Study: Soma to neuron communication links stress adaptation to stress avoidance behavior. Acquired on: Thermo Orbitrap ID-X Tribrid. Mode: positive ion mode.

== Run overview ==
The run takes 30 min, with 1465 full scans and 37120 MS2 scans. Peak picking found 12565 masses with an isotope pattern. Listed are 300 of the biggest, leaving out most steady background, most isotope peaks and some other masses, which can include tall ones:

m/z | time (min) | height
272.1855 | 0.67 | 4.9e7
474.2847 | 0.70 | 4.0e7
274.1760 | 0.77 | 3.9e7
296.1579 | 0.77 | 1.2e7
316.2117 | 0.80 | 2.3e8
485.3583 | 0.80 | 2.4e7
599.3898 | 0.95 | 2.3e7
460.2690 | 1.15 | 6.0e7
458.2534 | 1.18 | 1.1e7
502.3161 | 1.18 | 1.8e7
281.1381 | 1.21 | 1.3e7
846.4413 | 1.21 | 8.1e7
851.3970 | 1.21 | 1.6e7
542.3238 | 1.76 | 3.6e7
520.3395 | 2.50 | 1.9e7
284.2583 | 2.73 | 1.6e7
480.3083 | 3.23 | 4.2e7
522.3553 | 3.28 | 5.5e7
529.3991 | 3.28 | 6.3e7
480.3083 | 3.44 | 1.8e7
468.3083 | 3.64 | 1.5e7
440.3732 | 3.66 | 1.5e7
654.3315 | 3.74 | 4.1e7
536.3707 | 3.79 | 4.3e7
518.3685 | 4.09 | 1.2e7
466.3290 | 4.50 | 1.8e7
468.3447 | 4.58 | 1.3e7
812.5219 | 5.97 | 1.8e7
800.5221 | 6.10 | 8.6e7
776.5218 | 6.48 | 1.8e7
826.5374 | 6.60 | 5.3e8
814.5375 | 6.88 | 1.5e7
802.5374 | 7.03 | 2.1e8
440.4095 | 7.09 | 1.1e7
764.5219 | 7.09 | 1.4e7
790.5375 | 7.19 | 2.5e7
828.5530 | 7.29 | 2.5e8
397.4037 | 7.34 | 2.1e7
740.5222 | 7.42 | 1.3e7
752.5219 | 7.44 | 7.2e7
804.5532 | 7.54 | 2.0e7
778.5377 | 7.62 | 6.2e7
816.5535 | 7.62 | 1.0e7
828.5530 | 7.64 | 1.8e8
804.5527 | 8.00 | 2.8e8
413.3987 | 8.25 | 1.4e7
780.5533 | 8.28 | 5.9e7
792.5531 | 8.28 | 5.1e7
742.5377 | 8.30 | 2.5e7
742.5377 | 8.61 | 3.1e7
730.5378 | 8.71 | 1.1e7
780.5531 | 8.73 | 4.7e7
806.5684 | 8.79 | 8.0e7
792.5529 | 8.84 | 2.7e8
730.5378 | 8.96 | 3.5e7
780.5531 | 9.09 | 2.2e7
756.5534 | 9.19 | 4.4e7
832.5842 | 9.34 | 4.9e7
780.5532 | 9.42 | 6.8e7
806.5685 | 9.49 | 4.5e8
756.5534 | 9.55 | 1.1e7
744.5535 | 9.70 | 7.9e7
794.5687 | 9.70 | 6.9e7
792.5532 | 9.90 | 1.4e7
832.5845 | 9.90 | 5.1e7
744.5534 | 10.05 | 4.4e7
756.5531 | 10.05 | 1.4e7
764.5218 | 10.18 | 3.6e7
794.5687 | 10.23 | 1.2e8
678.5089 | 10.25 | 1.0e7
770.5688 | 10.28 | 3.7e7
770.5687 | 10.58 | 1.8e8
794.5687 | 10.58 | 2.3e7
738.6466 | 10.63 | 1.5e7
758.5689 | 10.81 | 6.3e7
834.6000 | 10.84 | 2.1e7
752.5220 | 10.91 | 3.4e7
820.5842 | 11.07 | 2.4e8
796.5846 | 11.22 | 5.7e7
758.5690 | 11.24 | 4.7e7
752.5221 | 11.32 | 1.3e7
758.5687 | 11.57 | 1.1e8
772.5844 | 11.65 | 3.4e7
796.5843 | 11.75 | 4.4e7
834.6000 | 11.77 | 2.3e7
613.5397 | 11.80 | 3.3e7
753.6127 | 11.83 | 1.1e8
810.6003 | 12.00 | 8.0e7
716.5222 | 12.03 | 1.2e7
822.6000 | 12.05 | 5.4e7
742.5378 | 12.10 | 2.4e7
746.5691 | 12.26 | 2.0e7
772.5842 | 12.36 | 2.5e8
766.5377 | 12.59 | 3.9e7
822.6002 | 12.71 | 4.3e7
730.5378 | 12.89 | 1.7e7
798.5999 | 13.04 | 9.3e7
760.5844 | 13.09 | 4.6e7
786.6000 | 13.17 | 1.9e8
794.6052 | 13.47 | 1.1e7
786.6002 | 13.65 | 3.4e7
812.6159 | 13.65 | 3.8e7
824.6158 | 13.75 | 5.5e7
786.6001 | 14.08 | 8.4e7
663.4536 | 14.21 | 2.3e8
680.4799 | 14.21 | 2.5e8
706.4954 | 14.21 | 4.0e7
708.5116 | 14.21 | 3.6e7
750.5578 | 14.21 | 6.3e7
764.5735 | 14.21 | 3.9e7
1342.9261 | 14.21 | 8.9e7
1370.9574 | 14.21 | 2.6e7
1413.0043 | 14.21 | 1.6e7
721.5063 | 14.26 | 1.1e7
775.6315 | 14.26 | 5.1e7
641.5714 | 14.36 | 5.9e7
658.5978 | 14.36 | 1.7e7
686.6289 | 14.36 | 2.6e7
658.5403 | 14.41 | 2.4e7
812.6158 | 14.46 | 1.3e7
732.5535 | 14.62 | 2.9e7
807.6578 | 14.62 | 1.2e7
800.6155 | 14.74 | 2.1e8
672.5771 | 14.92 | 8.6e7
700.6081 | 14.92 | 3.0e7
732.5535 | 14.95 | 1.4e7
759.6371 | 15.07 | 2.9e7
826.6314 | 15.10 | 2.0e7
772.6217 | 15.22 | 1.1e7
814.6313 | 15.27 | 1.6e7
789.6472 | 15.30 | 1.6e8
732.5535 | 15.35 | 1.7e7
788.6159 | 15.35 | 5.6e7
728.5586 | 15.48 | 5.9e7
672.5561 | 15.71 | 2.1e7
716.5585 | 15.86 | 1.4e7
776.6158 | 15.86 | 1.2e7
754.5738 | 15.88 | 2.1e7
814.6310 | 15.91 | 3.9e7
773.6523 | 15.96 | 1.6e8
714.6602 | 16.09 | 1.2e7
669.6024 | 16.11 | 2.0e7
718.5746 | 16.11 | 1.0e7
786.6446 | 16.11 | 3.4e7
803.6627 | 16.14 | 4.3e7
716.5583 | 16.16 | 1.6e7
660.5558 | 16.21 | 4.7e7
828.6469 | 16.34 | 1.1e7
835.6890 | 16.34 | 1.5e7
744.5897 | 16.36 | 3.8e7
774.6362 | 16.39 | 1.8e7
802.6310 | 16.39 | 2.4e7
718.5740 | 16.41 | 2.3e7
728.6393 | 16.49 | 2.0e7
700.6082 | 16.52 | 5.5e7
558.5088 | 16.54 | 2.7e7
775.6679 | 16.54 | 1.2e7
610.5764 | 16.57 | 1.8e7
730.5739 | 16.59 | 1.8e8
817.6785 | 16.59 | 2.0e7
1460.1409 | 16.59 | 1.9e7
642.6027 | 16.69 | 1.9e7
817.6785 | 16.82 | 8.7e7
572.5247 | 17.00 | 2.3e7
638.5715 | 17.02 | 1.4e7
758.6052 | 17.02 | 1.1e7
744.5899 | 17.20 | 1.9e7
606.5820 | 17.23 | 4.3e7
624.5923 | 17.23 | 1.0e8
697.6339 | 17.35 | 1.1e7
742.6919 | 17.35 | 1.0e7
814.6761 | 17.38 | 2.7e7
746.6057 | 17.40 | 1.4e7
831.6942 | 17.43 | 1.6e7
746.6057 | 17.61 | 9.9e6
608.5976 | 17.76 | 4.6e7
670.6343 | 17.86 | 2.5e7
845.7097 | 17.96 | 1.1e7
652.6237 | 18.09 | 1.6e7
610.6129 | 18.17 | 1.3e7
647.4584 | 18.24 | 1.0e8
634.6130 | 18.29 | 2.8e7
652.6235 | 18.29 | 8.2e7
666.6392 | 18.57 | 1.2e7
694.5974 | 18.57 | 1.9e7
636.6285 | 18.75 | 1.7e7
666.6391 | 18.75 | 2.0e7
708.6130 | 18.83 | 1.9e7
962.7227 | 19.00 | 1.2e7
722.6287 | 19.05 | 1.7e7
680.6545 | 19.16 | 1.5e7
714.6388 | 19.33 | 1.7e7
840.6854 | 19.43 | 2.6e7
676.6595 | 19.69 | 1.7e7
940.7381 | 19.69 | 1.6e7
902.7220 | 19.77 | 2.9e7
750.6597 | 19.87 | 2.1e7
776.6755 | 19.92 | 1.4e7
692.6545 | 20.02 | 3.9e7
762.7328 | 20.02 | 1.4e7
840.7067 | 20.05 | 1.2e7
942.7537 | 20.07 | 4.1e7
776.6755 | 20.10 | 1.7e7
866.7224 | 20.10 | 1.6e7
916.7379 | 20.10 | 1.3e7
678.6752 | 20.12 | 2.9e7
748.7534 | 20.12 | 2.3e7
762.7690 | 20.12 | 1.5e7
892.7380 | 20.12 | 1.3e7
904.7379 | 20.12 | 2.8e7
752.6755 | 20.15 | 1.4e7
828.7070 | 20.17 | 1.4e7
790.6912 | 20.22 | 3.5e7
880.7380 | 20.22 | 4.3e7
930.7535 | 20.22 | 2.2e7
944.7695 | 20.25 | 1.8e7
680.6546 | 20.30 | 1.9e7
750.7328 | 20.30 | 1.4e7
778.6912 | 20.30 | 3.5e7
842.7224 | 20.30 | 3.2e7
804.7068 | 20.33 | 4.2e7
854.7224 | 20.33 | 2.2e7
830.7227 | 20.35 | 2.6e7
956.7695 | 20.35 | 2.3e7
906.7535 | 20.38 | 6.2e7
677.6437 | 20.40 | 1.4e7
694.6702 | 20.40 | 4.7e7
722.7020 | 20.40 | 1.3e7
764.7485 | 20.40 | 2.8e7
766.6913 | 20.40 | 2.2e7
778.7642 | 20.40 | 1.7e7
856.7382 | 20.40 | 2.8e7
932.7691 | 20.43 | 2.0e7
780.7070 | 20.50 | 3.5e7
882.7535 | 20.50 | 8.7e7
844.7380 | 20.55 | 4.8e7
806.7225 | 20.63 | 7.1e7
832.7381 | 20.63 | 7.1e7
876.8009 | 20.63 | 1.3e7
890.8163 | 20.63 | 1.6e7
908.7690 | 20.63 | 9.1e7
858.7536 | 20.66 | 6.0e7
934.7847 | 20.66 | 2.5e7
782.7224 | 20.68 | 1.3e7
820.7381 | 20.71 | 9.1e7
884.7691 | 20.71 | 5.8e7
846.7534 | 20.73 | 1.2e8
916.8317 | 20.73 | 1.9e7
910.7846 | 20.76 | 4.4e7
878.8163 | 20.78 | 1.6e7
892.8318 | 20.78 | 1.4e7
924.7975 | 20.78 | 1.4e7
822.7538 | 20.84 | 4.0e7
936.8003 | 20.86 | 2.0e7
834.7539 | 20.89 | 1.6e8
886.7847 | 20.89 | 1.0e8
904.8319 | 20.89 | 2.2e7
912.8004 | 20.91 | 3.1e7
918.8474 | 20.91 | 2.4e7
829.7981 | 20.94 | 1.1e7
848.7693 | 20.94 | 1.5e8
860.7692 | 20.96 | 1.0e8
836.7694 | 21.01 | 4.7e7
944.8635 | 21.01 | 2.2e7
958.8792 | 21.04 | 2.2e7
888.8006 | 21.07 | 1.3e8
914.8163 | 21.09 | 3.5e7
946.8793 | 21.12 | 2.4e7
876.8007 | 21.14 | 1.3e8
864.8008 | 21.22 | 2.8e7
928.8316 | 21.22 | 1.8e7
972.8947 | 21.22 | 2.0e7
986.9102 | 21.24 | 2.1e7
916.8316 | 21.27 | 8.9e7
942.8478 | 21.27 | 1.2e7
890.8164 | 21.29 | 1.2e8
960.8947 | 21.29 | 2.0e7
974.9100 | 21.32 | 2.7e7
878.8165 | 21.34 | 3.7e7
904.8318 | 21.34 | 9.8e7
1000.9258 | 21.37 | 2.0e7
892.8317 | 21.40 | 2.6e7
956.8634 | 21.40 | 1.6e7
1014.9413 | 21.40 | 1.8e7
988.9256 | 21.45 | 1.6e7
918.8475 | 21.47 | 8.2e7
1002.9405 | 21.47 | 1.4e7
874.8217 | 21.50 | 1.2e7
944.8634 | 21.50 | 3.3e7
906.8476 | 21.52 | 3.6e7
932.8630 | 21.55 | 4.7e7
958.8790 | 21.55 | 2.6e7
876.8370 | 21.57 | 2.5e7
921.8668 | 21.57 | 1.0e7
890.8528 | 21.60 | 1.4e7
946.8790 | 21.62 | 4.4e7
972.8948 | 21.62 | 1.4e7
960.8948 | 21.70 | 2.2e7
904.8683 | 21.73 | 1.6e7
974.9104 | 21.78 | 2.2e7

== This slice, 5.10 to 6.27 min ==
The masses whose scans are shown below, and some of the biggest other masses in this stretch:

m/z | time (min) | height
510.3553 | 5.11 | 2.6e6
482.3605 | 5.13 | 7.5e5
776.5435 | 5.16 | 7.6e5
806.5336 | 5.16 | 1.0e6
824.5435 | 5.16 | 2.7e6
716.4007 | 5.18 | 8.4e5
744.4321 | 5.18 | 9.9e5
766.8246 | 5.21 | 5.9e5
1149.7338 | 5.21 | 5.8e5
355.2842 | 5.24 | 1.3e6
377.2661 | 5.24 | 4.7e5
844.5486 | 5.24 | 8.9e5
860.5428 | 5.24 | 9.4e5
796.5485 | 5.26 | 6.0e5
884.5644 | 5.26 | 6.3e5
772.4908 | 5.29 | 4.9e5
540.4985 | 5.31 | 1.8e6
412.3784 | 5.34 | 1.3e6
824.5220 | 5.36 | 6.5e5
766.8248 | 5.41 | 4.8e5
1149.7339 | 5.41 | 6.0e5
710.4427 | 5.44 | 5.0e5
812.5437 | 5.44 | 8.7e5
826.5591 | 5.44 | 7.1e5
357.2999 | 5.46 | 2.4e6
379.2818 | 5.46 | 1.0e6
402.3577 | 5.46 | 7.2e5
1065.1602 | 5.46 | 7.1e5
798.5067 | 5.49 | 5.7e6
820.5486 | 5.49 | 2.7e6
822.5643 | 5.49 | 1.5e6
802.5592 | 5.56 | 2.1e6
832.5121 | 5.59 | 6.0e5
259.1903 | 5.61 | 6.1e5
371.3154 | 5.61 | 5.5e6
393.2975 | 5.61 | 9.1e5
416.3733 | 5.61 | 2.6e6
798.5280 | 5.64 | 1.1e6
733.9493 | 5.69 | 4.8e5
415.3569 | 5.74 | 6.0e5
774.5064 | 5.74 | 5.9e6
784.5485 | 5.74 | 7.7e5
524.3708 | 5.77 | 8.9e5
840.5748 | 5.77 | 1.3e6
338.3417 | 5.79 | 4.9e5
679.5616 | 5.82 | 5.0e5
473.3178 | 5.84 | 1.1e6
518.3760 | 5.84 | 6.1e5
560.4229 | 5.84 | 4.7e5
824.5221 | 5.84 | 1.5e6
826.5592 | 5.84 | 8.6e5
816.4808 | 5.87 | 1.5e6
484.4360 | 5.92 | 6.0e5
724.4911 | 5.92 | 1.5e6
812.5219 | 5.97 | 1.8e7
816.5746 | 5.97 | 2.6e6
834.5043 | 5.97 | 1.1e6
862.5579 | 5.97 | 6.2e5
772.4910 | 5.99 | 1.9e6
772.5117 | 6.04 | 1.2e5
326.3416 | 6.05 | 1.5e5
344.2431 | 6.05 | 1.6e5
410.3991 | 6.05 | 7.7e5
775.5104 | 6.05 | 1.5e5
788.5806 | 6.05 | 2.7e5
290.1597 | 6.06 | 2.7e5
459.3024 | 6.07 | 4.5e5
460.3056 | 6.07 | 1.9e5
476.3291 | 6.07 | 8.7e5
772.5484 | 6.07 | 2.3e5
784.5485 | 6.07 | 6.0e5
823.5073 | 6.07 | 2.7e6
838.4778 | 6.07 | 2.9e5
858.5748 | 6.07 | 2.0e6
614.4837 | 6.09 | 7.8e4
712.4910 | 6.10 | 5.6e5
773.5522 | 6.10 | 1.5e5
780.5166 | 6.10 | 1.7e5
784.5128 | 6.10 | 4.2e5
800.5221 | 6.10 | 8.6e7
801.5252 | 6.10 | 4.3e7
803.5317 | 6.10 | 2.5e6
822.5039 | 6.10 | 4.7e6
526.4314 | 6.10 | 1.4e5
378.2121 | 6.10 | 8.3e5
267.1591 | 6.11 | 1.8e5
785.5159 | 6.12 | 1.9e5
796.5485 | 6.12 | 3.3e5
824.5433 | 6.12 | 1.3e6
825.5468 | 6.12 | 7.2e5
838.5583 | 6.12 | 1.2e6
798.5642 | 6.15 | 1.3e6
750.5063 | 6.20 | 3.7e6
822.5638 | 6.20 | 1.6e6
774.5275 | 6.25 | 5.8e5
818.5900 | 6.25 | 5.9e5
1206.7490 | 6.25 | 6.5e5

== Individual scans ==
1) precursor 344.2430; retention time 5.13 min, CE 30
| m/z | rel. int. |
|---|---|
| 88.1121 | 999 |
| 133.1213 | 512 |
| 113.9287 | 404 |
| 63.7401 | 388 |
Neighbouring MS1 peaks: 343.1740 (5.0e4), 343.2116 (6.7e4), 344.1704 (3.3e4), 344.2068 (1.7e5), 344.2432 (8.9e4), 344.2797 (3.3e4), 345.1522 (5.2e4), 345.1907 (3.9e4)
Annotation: Composition C18H34NO5+; not identified further. Confidence 0.94. The spectrum may be mixed.
Fragment ions: 88.1121: C5H14N+; 133.1213: C7H17O2+

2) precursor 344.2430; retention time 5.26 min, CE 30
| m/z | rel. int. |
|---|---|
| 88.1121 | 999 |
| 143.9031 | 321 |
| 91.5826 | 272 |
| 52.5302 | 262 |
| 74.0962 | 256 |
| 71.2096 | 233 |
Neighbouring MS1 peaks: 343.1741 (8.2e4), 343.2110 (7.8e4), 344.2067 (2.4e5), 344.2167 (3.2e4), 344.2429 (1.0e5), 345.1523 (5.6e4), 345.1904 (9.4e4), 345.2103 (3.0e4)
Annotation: Ion formula probably C18H34NO5+. Confidence 0.68. The spectrum may be mixed.
Fragment ions: 74.0962: C4H12N+; 88.1121: C5H14N+

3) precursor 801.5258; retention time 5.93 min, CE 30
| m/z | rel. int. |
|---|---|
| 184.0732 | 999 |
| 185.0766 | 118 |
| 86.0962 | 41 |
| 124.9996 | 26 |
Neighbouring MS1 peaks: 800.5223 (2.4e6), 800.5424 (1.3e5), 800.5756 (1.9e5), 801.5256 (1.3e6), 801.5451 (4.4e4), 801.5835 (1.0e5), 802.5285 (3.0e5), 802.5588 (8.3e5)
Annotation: Likely the lipid PC 38:9 (C46H74NO8P, [M+H]+). The selected precursor is its M+1 isotope peak. Confidence 0.89.

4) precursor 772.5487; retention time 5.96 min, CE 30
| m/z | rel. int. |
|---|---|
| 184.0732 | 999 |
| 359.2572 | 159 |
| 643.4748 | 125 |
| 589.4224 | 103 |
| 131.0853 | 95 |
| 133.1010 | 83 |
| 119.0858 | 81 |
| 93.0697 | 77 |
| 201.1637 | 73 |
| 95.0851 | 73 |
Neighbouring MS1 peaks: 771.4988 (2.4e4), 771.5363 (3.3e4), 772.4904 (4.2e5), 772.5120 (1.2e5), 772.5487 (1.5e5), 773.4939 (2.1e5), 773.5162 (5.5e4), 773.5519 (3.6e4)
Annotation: Tentatively the lipid PC 34:3;O (C42H78NO9P, [M+H]+). Confidence 0.58. The spectrum may be mixed.
Fragment ions: 93.0697: C7H9+; 95.0851: C7H11+; 119.0858: C9H11+; 131.0853: C10H11+; 133.1010: C10H13+; 184.0732: C5H15NO4P+; 201.1637: C15H21+; 359.2572: C23H35O3+; 589.4224: C32H62O7P+

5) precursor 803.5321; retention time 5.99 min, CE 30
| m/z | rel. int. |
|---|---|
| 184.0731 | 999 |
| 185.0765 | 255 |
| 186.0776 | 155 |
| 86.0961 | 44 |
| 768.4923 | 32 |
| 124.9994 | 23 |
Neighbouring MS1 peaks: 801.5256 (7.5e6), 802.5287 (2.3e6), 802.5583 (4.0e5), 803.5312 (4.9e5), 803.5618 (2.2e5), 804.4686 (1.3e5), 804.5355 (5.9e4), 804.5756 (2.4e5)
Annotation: Ion formula probably C45H76N2O8P+. This ion alone may not settle the call. Confidence 0.74.
Fragment ions: 86.0961: C5H12N+; 184.0731: C5H15NO4P+

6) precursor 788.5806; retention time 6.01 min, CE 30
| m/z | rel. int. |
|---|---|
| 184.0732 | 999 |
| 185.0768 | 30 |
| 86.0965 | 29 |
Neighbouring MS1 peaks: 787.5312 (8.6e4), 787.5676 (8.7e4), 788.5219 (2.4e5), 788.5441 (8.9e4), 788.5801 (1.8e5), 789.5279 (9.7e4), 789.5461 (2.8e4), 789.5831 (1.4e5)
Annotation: Ion formula probably C43H83NO9P+. The spectrum may be mixed.
Fragment ions: 184.0732: C5H15NO4P+

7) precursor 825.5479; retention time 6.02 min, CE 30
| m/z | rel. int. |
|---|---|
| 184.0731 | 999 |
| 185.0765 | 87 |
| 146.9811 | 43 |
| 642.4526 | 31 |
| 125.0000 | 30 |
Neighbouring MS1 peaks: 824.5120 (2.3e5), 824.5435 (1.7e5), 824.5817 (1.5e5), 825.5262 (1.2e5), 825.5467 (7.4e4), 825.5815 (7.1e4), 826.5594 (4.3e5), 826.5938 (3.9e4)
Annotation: Ion formula probably C45H79NO10P+. The selected precursor is its M+1 isotope peak. Confidence 0.89. The spectrum may be mixed.

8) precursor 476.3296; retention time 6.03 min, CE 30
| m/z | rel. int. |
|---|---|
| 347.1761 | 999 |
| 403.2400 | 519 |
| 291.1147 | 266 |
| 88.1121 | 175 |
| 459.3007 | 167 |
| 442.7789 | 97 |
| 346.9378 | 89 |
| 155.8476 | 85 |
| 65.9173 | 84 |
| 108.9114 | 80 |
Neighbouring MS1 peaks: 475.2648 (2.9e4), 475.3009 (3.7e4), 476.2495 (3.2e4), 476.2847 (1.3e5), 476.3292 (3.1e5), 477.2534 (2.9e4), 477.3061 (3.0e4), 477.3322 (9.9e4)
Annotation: Tentatively bis(2,4-ditert-butylphenyl) hydrogen phosphite, CC(C)(C)c1ccc(OP(O)Oc2ccc(C(C)(C)C)cc2C(C)(C)C)c(C(C)(C)C)c1 (C28H43O3P, [M+NH4]+). Confidence 0.53. Likely class: Benzene and substituted derivatives. A better scan would help confirm this.
Fragment ions: 291.1147: C16H20O3P+; 347.1761: C20H28O3P+; 459.3007: C28H44O3P+
Chance of each structure for C28H43O3P [M+NH4]+: bis(2,4-ditert-butylphenyl) hydrogen phosphite, CC(C)(C)c1ccc(OP(O)Oc2ccc(C(C)(C)C)cc2C(C)(C)C)c(C(C)(C)C)c1: 0.53; other: 0.47

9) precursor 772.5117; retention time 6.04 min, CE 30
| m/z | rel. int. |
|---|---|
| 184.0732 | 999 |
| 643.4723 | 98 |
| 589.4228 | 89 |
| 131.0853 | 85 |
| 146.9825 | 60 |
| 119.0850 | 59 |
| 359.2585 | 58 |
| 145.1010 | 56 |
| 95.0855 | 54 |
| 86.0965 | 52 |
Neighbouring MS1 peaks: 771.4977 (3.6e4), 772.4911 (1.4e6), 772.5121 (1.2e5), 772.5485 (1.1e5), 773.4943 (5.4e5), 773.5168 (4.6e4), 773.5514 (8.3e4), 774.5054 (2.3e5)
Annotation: Tentatively the lipid PS 35:3 (C41H74NO10P, [M+H]+). Confidence 0.67. The spectrum may be mixed.
Fragment ions: 86.0965: C5H12N+; 95.0855: C7H11+; 119.0850: C9H11+; 131.0853: C10H11+; 145.1010: C11H13+; 184.0732: C5H15NO4P+

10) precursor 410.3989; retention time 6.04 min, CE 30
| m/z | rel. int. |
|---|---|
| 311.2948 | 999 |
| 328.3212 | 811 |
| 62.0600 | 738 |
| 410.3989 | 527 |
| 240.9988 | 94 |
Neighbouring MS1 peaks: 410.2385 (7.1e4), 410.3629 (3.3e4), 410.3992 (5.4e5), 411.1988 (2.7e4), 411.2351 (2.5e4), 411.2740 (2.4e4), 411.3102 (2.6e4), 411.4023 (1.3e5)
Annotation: Ion formula probably C26H52NO2+. Confidence 0.79.
Fragment ions: 62.0600: C2H8NO+; 328.3212: C20H42NO2+; 410.3989: C26H52NO2+ precursor

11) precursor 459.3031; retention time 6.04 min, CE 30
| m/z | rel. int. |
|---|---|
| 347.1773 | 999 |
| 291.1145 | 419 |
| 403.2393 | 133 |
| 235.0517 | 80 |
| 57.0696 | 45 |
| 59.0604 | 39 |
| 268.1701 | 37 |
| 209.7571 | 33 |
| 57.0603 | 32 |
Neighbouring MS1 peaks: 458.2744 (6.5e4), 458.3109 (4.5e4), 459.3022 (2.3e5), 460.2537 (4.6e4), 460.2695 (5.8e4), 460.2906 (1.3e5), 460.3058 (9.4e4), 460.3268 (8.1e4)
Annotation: Comes out with scan 8, and together they fit one molecule, C28H43O3P, as [M+NH4]+ there and [M+H]+ here. The ion is then C28H44O3P+.

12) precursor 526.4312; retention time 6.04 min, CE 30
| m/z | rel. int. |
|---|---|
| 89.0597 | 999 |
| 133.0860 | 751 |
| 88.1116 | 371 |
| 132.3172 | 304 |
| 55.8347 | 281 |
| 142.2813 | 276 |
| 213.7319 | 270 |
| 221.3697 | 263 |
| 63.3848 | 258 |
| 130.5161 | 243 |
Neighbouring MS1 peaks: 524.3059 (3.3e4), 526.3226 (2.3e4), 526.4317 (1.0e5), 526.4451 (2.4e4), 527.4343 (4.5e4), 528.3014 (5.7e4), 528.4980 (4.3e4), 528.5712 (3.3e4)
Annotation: Ion formula probably C27H60NO8+. Some main peaks are unassigned, so the spectrum may be mixed.

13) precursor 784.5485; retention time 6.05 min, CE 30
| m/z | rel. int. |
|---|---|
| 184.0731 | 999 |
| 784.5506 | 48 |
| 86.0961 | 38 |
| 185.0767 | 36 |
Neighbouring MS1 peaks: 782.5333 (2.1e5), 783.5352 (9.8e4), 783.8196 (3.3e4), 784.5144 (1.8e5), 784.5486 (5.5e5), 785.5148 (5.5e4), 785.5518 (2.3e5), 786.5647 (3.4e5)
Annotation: Ion formula probably C43H79NO9P+.
Fragment ions: 184.0731: C5H15NO4P+; 784.5506: C43H79NO9P+ precursor

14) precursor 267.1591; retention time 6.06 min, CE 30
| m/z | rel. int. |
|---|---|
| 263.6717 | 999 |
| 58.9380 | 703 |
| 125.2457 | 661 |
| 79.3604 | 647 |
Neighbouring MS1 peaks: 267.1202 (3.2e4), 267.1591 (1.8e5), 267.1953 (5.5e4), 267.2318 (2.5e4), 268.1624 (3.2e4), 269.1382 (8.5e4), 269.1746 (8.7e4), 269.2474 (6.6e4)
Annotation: Composition C15H23O4+; not identified further. A better scan would help confirm this. Some main peaks are unassigned, so the spectrum may be mixed.

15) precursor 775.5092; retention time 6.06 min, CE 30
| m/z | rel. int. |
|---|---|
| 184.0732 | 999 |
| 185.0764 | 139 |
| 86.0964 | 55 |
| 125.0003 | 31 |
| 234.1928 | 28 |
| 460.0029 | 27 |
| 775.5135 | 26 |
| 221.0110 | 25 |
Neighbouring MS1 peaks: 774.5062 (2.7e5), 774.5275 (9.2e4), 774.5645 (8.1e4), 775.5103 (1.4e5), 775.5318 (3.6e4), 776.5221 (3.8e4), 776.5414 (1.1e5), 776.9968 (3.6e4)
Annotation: Ion formula probably C44H73NO8P+. Confidence 0.82. Likely class: Glycerophospholipids. The selected precursor is its M+1 isotope peak.

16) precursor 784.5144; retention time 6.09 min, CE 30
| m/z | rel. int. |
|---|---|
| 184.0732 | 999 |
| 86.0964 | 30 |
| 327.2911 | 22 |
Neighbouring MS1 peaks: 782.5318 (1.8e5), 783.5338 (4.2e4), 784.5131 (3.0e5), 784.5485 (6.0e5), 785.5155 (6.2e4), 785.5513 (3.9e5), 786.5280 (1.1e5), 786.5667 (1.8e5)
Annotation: Tentatively the lipid PC 34:5;O2 (C42H74NO10P, [M+H]+). Confidence 0.62. The spectrum may be mixed.
Fragment ions: 184.0732: C5H15NO4P+

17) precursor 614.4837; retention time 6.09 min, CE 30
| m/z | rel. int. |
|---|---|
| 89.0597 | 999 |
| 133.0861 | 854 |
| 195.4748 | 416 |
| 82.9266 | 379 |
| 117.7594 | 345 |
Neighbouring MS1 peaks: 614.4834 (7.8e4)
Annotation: Tentatively CCCCCCCCCCCCCOCCOCCOCCOCCOCCOCCOCCOCCOCCO or a related isomer (C31H64O10, [M+NH4]+). Confidence 0.51.
Fragment ions: 89.0597: C4H9O2+; 133.0861: C6H13O3+
Chance of each structure for C31H64O10 [M+NH4]+: CCCCCCCCCCCCCOCCOCCOCCOCCOCCOCCOCCOCCOCCO: 0.28; CCCCCCCOCCOCCOCCOCCOCCOCCOCCOCCOCCOCCCCCC: 0.03; other: 0.69

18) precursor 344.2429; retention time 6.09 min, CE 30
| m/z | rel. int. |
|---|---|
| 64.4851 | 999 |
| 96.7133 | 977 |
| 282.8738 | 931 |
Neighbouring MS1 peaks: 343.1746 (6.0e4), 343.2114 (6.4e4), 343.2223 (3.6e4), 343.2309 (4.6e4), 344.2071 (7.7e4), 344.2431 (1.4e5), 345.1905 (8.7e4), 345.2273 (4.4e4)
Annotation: Ion formula probably C18H34NO5+. A better scan would help confirm this. Some main peaks are unassigned, so the spectrum may be mixed.

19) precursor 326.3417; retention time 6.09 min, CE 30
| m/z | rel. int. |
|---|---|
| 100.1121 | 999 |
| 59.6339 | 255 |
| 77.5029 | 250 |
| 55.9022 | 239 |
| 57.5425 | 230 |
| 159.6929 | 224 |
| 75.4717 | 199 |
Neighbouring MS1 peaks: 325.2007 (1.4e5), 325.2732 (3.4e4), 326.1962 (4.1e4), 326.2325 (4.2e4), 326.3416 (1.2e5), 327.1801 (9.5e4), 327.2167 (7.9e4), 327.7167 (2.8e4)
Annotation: Composition C21H44NO+; not identified further. A better scan would help confirm this. Some main peaks are unassigned, so the spectrum may be mixed.

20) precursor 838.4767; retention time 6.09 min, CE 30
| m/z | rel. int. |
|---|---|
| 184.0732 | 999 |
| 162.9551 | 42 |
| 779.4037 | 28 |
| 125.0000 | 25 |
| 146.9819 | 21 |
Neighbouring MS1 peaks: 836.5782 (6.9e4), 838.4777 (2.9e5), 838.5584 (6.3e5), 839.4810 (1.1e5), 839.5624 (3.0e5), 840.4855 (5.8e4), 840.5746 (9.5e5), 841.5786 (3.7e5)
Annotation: Likely the lipid PC 38:9 (C46H74NO8P, [M+K]+). This ion alone may not settle the call. Confidence 0.75. The spectrum may be mixed.
Fragment ions: 162.9551: C2H5KO4P+

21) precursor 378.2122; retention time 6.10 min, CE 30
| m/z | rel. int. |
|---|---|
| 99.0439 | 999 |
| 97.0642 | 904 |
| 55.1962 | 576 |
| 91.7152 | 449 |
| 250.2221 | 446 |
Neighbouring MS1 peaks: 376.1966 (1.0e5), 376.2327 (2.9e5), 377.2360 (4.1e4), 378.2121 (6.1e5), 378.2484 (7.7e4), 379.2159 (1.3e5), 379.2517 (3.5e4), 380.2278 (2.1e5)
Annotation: C17H32NO8+; most likely C17H28O8 as [M+NH4]+. No structure assigned. A better scan would help confirm this. Confidence 0.86.
Fragment ions: 97.0642: C6H9O+; 99.0439: C5H7O2+
Chance of each structure for C17H28O8 [M+NH4]+: C(OCC(COCC1CO1)(COCC1CO1)COCC1CO1)C1CO1: 0.34; CCC(=O)OCC(COC(=O)CC)(COC(=O)CC)COC(=O)CC: 0.05; other: 0.61

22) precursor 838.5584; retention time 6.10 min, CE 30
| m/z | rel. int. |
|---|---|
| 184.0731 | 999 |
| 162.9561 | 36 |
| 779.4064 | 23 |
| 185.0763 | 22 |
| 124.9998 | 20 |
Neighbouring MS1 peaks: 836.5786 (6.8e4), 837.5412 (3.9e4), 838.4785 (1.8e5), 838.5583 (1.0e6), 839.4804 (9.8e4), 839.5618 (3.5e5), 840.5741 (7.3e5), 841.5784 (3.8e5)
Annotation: Composition C46H81NO10P+; not identified further. Confidence 0.97. Likely class: Glycerophospholipids.
Fragment ions: 184.0731: C5H15NO4P+

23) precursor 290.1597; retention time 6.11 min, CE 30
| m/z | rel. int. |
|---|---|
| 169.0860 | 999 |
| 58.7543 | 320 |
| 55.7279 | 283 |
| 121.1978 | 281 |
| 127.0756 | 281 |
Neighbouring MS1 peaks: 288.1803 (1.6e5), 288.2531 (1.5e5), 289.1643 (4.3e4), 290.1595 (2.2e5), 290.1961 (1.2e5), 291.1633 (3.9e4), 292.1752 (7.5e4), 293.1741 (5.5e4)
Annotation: C13H24NO6+; most likely C13H20O6 as [M+NH4]+. No structure assigned. A better scan would help confirm this. Confidence 0.88.
Fragment ions: 127.0756: C7H11O2+; 169.0860: C9H13O3+

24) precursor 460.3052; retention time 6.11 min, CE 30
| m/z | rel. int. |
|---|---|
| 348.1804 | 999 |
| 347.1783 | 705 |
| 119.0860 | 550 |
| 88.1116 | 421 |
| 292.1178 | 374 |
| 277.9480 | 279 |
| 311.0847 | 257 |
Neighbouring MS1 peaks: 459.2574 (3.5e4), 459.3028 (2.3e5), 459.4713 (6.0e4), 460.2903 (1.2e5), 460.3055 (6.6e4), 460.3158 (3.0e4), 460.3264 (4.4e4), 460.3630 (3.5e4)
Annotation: Ion formula probably C28H44O3P+. The selected precursor is its M+1 isotope peak. The spectrum may be mixed.

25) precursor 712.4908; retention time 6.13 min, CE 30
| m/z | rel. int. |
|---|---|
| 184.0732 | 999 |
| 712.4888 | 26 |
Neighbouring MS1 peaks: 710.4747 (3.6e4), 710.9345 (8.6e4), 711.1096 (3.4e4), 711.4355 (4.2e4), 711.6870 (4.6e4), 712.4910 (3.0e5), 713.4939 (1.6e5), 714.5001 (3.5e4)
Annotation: Ion formula probably C39H71NO8P+.
Fragment ions: 184.0732: C5H15NO4P+; 712.4888: C39H71NO8P+ precursor

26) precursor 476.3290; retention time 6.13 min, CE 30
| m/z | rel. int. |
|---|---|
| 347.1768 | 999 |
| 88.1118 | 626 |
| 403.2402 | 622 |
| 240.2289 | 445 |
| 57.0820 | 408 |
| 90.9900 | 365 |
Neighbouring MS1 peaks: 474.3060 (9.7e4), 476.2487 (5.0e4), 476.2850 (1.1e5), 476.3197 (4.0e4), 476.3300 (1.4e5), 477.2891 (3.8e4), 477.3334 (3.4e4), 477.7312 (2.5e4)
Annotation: Ion formula probably C28H47NO3P+. A better scan would help confirm this. The spectrum may be mixed.

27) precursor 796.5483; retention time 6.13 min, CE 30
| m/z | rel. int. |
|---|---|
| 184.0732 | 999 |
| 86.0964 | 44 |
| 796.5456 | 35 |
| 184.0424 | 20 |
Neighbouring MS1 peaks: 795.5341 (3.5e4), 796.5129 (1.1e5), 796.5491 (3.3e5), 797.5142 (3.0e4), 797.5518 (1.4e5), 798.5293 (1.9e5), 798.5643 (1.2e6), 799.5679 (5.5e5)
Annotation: C44H79NO9P+; most likely C44H78NO9P as [M+H]+. No structure assigned. Confidence 0.96. Likely class: Glycerophospholipids.
Fragment ions: 86.0964: C5H12N+; 184.0732: C5H15NO4P+; 796.5456: C44H79NO9P+ precursor

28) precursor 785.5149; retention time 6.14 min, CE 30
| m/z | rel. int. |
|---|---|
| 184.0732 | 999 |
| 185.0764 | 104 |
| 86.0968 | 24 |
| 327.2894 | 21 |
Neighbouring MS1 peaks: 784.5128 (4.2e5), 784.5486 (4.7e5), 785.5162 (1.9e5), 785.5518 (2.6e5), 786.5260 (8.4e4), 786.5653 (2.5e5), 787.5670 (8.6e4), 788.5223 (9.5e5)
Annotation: Ion formula probably C42H75NO10P+. The selected precursor is its M+1 isotope peak. Confidence 0.88. The spectrum may be mixed.

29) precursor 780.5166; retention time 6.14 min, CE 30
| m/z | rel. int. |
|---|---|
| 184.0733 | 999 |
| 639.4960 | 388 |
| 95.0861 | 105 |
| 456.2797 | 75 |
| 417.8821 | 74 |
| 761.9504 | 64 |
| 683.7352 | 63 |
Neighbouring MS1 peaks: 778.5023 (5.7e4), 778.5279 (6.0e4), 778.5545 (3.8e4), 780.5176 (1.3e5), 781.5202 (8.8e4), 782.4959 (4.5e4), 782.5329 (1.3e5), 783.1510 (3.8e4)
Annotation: Ion formula probably C43H75NO9P+. Confidence 0.88. Likely class: Glycerophospholipids.
Fragment ions: 95.0861: C7H11+; 184.0733: C5H15NO4P+; 639.4960: C41H67O5+

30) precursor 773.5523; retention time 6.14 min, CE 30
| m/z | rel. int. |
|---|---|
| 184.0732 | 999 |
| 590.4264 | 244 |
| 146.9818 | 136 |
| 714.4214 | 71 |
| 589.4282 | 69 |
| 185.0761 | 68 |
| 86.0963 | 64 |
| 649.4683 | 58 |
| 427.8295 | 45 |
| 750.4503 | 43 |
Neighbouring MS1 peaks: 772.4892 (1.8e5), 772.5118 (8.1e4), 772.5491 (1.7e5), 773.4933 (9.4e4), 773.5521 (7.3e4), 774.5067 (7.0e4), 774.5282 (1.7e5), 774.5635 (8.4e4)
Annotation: Tentatively the lipid PC 34:3;O (C42H78NO9P, [M+H]+). The selected precursor is its M+1 isotope peak. Confidence 0.65. The spectrum may be mixed.

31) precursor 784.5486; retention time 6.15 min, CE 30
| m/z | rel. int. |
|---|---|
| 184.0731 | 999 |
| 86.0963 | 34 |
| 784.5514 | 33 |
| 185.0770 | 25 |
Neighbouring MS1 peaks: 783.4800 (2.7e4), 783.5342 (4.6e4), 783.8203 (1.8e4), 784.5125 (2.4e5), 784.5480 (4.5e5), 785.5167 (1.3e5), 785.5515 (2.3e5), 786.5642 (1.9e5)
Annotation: Ion formula probably C43H79NO9P+.
Fragment ions: 184.0731: C5H15NO4P+; 784.5514: C43H79NO9P+ precursor

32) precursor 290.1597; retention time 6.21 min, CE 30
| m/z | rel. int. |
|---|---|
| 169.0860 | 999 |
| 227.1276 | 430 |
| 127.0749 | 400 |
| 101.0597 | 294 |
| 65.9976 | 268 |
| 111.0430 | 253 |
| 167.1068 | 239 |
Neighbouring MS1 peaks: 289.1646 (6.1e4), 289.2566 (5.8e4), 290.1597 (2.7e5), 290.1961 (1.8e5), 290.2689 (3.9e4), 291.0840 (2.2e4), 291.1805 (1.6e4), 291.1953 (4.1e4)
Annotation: Composition C13H24NO6+; not identified further. Confidence 0.99.
Fragment ions: 101.0597: C5H9O2+; 111.0430: C6H7O2+; 127.0749: C7H11O2+; 167.1068: C10H15O2+; 169.0860: C9H13O3+; 227.1276: C12H19O4+

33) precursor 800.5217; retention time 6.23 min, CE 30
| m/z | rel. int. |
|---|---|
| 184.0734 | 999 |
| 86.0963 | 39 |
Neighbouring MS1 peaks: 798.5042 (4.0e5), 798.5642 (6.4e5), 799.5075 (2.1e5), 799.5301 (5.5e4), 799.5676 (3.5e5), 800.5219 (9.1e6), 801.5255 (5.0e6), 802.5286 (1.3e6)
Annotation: Appears at about the same time as scan 20, and together they fit one molecule, C46H74NO8P, as [M+K]+ there and [M+H]+ here. That would make the ion C46H75NO8P+.
Fragment ions: 184.0734: C5H15NO4P+

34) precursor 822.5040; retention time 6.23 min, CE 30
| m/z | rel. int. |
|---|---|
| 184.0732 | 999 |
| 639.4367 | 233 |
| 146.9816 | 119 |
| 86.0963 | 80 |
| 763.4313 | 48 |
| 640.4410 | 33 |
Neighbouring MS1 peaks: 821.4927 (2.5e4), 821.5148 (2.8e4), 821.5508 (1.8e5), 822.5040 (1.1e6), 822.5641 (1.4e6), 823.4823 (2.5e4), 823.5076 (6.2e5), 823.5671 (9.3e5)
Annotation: Elutes with scan 20, and together they fit one molecule, C46H74NO8P, as [M+K]+ there and [M+Na]+ here. That would make the ion C46H74NNaO8P+.
Fragment ions: 86.0963: C5H12N+; 146.9816: C2H5NaO4P+; 763.4313: C43H65NaO8P+

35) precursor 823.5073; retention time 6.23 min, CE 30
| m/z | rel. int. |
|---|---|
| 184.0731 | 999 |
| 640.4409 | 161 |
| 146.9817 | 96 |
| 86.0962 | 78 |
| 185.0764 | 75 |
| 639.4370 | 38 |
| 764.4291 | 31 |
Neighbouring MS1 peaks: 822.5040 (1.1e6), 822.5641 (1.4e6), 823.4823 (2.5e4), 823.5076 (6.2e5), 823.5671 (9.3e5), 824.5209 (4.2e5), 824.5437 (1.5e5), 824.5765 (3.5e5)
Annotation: Composition C46H74NNaO8P+; not identified further. Confidence 0.96. Likely class: Glycerophospholipids. The selected precursor is its M+1 isotope peak. The spectrum may be mixed.

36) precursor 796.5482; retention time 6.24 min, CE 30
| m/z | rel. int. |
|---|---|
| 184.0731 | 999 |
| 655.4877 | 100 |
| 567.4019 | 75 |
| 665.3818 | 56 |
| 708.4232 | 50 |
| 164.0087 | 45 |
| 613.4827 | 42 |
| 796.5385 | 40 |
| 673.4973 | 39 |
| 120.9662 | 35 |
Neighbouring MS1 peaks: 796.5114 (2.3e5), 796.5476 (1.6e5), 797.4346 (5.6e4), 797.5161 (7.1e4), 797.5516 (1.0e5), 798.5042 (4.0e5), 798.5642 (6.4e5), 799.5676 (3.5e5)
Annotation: C44H79NO9P+; most likely C44H78NO9P as [M+H]+. No structure assigned. Confidence 0.89. Likely class: Glycerophospholipids. The spectrum may be mixed.
Fragment ions: 184.0731: C5H15NO4P+; 567.4019: C29H60O8P+; 613.4827: C39H65O5+; 655.4877: C34H72O9P+; 796.5385: C44H79NO9P+ precursor

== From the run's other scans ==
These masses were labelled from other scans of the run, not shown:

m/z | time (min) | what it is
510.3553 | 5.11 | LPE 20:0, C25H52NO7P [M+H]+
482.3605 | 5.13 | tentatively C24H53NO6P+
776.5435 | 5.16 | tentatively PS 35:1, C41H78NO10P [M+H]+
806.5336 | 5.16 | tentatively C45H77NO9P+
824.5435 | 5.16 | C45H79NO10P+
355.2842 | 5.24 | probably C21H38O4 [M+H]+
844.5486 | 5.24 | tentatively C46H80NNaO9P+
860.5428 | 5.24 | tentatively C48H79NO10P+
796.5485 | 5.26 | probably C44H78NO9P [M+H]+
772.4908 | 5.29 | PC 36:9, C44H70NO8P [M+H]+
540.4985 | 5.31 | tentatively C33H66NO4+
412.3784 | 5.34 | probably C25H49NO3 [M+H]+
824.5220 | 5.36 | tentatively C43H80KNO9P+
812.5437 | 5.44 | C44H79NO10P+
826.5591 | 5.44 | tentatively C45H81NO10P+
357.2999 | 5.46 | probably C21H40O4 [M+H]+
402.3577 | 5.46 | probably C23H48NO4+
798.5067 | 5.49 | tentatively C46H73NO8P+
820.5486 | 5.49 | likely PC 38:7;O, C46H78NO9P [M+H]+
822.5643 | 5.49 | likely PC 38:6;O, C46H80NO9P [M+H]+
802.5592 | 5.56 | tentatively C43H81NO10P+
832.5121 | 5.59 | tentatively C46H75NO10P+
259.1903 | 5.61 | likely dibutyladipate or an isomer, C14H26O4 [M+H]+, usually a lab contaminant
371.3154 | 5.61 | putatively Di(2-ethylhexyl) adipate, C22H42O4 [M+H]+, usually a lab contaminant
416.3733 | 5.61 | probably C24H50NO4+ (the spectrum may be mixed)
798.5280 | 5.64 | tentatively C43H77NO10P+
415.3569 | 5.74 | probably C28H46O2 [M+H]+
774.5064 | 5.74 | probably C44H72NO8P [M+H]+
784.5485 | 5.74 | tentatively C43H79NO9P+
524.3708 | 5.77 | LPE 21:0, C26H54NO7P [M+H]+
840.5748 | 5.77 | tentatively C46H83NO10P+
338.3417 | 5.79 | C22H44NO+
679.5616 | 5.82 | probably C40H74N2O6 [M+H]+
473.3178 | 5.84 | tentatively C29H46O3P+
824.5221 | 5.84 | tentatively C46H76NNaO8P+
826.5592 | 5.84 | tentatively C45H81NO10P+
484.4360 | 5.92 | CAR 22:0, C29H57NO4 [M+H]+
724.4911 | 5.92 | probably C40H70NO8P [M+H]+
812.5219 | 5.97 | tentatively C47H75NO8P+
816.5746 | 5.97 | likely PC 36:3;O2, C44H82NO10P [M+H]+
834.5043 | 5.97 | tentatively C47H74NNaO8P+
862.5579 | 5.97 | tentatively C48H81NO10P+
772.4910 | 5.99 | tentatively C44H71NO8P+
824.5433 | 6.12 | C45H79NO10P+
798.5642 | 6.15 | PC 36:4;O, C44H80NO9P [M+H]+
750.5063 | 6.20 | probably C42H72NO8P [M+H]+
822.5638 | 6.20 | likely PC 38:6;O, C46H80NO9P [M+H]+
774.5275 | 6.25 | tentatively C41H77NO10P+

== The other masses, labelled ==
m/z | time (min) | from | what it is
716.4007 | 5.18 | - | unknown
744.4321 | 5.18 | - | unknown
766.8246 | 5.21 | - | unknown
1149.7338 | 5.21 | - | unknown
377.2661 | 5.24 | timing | probably [M+Na]+ of the molecule that gives 355.2842 (C21H38O4)
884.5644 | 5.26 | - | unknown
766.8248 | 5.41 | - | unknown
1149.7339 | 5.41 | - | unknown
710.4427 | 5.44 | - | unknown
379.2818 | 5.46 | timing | probably [M+Na]+ of the molecule that gives 357.2999 (C21H40O4)
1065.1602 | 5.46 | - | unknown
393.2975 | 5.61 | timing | probably [M+Na]+ of the molecule that gives 371.3154 (putatively Di(2-ethylhexyl) adipate), usually a lab contaminant
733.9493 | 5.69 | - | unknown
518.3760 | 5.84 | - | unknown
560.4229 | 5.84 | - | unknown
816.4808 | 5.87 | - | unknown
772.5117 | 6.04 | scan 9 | tentatively PS 35:3, C41H74NO10P [M+H]+ (the spectrum may be mixed)
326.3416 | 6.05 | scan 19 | probably C21H44NO+ (the spectrum may be mixed)
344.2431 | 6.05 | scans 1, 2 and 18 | C18H34NO5+ (the spectrum may be mixed)
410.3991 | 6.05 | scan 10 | tentatively C26H52NO2+
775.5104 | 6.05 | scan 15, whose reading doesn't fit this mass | unknown
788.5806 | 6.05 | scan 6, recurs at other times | tentatively C43H83NO9P+ (the spectrum may be mixed) (perhaps background, or a peak's tail)
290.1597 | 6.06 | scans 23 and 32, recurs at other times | probably C13H20O6 [M+NH4]+ (perhaps background, or a peak's tail)
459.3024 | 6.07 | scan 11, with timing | probably [M+H]+ of the molecule that gives 476.3291 (C28H43O3P), usually a lab contaminant
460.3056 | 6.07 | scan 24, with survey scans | probably an isotope peak of 459.3024
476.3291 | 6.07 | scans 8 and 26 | tentatively bis(2,4-ditert-butylphenyl) hydrogen phosphite, C28H43O3P [M+NH4]+, usually a lab contaminant
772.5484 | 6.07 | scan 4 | tentatively PC 34:3;O, C42H78NO9P [M+H]+ (the spectrum may be mixed)
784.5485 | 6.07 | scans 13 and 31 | tentatively C43H79NO9P+
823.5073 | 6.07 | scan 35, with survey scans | probably an isotope peak of 822.5039
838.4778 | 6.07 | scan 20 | likely PC 38:9, C46H74NO8P [M+K]+ (the spectrum may be mixed)
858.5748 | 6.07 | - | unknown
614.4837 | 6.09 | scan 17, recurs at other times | tentatively CCCCCCCCCCCCCOCCOCCOCCOCCOCCOCCOCCOCCOCCO or an isomer, C31H64O10 [M+NH4]+, usually a lab contaminant (perhaps background, or a peak's tail)
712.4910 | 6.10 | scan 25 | tentatively C39H71NO8P+
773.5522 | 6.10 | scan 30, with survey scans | probably an isotope peak of 772.5484
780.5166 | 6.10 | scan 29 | tentatively C43H75NO9P+
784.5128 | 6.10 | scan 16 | tentatively PC 34:5;O2, C42H74NO10P [M+H]+ (the spectrum may be mixed)
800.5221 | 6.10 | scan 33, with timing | probably [M+H]+ of the molecule that gives 838.4778 (likely PC 38:9)
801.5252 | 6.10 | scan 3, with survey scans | probably an isotope peak of 800.5221
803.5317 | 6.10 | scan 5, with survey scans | probably an isotope peak of 800.5221, and not the ion that its scan alone suggests
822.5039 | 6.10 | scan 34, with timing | probably [M+Na]+ of the molecule that gives 838.4778 (likely PC 38:9)
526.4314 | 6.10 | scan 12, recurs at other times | tentatively C27H60NO8+ (the spectrum may be mixed) (perhaps background, or a peak's tail)
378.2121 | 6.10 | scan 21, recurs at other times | probably C17H28O8 [M+NH4]+ (perhaps background, or a peak's tail)
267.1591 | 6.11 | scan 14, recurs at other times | probably C15H23O4+ (the spectrum may be mixed) (perhaps background, or a peak's tail)
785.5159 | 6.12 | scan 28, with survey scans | probably an isotope peak of 784.5128
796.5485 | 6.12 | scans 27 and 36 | probably C44H78NO9P [M+H]+
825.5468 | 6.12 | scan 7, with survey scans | probably an isotope peak of 824.5433
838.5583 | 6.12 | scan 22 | C46H81NO10P+
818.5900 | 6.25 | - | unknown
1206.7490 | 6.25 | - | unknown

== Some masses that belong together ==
- At 5.24 min, 2 masses probably come from one molecule, C21H38O4: 355.2842 [M+H]+ and 377.2661 [M+Na]+.
- At 5.46 min, 2 masses probably come from one molecule, C21H40O4: 357.2999 [M+H]+ and 379.2818 [M+Na]+.
- At 5.61 min, 2 masses probably come from one molecule, putatively Di(2-ethylhexyl) adipate (C22H42O4), usually a lab contaminant: 371.3154 [M+H]+ and 393.2975 [M+Na]+.
- At 6.07 min, 3 masses probably come from one molecule, likely PC 38:9 (C46H74NO8P): 838.4778 [M+K]+, 800.5221 [M+H]+ and 822.5039 [M+Na]+.
- At 6.07 min, 2 masses probably come from one molecule, tentatively bis(2,4-ditert-butylphenyl) hydrogen phosphite (C28H43O3P), usually a lab contaminant: 476.3291 [M+NH4]+ and 459.3024 [M+H]+.